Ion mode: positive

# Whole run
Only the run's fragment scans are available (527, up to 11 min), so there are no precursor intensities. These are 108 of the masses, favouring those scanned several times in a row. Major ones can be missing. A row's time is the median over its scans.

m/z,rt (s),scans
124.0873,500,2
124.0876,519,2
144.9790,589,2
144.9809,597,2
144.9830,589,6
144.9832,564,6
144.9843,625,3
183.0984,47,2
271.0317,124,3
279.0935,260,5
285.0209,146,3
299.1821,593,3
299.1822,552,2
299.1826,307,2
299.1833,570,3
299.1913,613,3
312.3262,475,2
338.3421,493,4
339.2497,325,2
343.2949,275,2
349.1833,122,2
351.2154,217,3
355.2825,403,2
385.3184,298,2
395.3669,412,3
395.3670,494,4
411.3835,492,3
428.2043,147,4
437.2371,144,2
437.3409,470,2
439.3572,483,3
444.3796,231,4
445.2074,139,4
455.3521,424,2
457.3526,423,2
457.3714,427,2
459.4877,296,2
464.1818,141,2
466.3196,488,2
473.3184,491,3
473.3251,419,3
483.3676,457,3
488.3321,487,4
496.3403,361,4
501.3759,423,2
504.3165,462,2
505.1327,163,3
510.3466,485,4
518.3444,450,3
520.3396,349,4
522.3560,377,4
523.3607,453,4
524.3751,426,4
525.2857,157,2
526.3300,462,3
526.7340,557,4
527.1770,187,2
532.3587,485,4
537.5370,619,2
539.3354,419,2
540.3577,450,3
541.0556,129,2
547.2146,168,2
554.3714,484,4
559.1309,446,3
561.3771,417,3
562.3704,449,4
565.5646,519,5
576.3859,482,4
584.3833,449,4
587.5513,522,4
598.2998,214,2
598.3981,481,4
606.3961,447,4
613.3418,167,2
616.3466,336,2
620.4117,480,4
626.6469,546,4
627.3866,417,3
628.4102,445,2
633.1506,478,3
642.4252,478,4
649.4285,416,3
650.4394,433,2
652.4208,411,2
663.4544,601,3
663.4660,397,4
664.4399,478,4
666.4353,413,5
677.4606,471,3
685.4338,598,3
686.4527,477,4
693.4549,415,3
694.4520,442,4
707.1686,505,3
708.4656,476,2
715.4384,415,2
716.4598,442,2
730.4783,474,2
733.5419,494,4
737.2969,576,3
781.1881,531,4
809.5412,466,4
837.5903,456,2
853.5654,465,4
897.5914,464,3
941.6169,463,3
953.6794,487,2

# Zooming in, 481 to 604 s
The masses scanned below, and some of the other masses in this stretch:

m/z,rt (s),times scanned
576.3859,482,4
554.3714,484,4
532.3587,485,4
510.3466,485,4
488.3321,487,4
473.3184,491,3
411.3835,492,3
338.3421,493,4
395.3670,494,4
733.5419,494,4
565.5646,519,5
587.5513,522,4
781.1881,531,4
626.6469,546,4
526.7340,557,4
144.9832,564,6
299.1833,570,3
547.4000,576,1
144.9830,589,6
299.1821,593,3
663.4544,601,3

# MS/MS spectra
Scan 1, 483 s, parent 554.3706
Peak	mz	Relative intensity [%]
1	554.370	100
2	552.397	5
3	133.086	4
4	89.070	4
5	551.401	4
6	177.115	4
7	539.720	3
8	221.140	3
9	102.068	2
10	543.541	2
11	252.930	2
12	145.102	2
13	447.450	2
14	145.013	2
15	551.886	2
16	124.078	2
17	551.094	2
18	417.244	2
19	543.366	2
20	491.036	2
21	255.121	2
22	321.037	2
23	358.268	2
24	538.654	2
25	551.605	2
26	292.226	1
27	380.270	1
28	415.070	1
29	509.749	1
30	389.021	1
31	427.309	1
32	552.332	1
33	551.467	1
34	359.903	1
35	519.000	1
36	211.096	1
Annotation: Low-mass fragments fit 145.013 C5H5O5+, 133.086 C6H13O3+. Often a marker: 133.086 (polyethylene glycol unit); isomers are possible.

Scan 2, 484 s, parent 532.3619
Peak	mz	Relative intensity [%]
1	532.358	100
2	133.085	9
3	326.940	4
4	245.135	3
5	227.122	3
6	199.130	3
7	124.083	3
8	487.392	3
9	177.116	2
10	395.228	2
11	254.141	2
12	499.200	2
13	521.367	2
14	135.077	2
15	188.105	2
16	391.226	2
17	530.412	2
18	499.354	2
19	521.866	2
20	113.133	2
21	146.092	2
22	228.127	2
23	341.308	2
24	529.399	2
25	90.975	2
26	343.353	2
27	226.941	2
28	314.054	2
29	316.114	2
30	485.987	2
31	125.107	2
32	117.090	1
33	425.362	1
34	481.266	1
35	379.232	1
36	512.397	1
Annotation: Low-mass fragments fit 146.092 C5H12N3O2+, 125.107 C7H13N2+, 113.133 C8H17+.

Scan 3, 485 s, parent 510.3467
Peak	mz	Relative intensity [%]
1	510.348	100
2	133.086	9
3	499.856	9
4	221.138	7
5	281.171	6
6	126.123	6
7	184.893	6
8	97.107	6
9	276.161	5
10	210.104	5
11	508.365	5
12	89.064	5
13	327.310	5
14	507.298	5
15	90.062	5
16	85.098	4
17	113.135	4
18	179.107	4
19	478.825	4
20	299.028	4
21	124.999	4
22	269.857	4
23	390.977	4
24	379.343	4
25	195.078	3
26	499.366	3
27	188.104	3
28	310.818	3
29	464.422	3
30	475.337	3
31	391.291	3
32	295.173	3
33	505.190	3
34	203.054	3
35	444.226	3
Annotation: Best ion formula, uncertain: C25H54NO5P2+. A better scan would help confirm this.

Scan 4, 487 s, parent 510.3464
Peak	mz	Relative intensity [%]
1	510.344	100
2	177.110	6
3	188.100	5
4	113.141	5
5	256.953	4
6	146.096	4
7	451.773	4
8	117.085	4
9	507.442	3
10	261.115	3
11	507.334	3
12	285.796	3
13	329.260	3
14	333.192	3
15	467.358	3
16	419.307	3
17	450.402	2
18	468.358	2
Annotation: Best ion formula, uncertain: C25H54NO5P2+. A better scan would help confirm this.

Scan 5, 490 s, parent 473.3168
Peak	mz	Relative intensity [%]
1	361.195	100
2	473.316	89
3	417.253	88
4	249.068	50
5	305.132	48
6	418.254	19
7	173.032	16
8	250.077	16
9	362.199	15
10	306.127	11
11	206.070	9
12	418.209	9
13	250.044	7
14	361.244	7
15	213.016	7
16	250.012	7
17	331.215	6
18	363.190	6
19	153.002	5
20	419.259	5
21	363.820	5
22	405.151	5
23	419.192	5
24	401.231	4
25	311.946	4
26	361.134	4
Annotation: Best ion formula, uncertain: C31H41N2O2+. A better scan would help confirm this.

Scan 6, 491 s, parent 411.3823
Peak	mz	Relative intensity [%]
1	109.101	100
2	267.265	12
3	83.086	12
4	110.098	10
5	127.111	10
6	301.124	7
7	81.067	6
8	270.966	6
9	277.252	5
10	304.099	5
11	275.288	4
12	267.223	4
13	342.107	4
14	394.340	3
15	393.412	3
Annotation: Ion C26H51O3+, likely [M+H]+ of C26H50O3; structure open. A better scan would help confirm this.
Annotated peaks:
- 83.086 C6H11+
- 109.101 C8H13+
- 127.111 C8H15O+
Structure candidates for C26H50O3 [M+H]+, most likely first:
- 4-(oxolan-2-yl)butan-2-yl octadecanoate, CCCCCCCCCCCCCCCCCC(=O)OC(C)CCC1CCCO1 0.13
- 6-(oxiran-2-yl)hexyl octadecanoate, CCCCCCCCCCCCCCCCCC(=O)OCCCCCCC1CO1 0.04
- other 0.83

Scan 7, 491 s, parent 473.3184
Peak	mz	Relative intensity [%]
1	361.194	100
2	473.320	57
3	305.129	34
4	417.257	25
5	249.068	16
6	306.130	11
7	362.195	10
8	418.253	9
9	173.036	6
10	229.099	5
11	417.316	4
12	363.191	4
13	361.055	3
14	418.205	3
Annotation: Ion C29H46O3P+, likely [M+H]+ of C29H45O3P; structure open. Likely class: Benzene and substituted derivatives.
Annotated peaks:
- 173.036 C7H10O3P+
- 229.099 C11H18O3P+
- 249.068 C13H14O3P+
- 305.129 C17H22O3P+
- 361.194 C21H30O3P+
- 473.320 precursor
Structure candidates for C29H45O3P [M+H]+, most likely first:
- CC(C)(C)c1ccc(OP(C)(=O)Oc2ccc(C(C)(C)C)cc2C(C)(C)C)c(C(C)(C)C)c1 0.25
- bis(2,4-ditert-butylphenyl) methyl phosphite, COP(Oc1ccc(C(C)(C)C)cc1C(C)(C)C)Oc1ccc(C(C)(C)C)cc1C(C)(C)C 0.14
- Cc1cc(C(C)(C)C)c(OP(O)Oc2ccc(C(C)(C)C)cc2C(C)(C)C)c(C(C)(C)C)c1 0.11
- other 0.50

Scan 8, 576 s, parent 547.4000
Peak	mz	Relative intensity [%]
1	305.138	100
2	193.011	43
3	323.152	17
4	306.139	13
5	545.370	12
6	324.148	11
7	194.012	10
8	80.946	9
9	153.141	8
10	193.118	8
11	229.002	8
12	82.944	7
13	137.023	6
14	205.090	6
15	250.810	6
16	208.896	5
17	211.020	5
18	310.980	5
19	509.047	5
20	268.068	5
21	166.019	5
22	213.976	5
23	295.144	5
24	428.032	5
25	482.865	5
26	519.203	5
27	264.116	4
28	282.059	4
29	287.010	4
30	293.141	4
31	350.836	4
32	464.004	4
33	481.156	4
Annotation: Ion C33H55O6+, likely [M+H]+ of C33H54O6; structure open. Likely class: Benzene and substituted derivatives.
Annotated peaks:
- 137.023 C7H5O3+
- 305.138 C17H21O5+

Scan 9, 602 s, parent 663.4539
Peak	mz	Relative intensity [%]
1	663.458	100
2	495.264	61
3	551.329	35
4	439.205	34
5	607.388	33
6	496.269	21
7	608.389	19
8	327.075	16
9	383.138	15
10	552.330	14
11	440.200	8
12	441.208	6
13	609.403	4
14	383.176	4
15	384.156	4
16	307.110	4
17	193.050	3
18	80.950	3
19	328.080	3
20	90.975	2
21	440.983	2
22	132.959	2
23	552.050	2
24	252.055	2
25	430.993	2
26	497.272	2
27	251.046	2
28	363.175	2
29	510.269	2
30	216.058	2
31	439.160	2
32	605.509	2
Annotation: [M+H]+ of Tris(2,4-di-tert-butylphenyl)phosphate (C42H63O4P); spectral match. CC(C)(C)c1ccc(OP(=O)(Oc2ccc(C(C)(C)C)cc2C(C)(C)C)Oc2ccc(C(C)(C)C)cc2C(C)(C)C)c(C(C)(C)C)c1. Belongs to Organic acids and derivatives > Organic phosphoric acids and derivatives.
Annotated peaks:
- 495.264 C30H40O4P+
- 551.329 C34H48O4P+
- 607.388 C38H56O4P+ (loss of C4H8)
- 609.403 C38H58O4P+ (loss of C4H6)
- 663.458 precursor

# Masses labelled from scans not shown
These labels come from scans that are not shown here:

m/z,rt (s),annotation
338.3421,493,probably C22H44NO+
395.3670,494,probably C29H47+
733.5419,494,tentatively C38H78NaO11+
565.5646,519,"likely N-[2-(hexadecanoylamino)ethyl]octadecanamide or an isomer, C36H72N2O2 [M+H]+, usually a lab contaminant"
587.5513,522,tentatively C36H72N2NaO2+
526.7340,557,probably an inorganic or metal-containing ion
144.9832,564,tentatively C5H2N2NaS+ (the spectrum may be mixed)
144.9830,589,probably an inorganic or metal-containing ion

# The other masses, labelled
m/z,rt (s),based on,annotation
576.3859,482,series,"likely an ethoxylated polymer, one of a series with steps of C2H4O"
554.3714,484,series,"likely an ethoxylated polymer, one of a series with steps of C2H4O"
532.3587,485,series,"likely an ethoxylated polymer, one of a series with steps of C2H4O"
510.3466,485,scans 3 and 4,"tentatively C25H54NO5P2+, in a PEG-type series, so probably a contaminant"
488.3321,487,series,"likely an ethoxylated polymer, one of a series with steps of C2H4O"
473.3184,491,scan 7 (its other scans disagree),probably C29H45O3P [M+H]+
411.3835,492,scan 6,probably C26H50O3 [M+H]+
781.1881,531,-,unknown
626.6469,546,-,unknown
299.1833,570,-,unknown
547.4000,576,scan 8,probably C33H54O6 [M+H]+
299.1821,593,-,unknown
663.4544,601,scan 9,"putatively Tris(2,4-di-tert-butylphenyl)phosphate, C42H63O4P [M+H]+, usually a lab contaminant"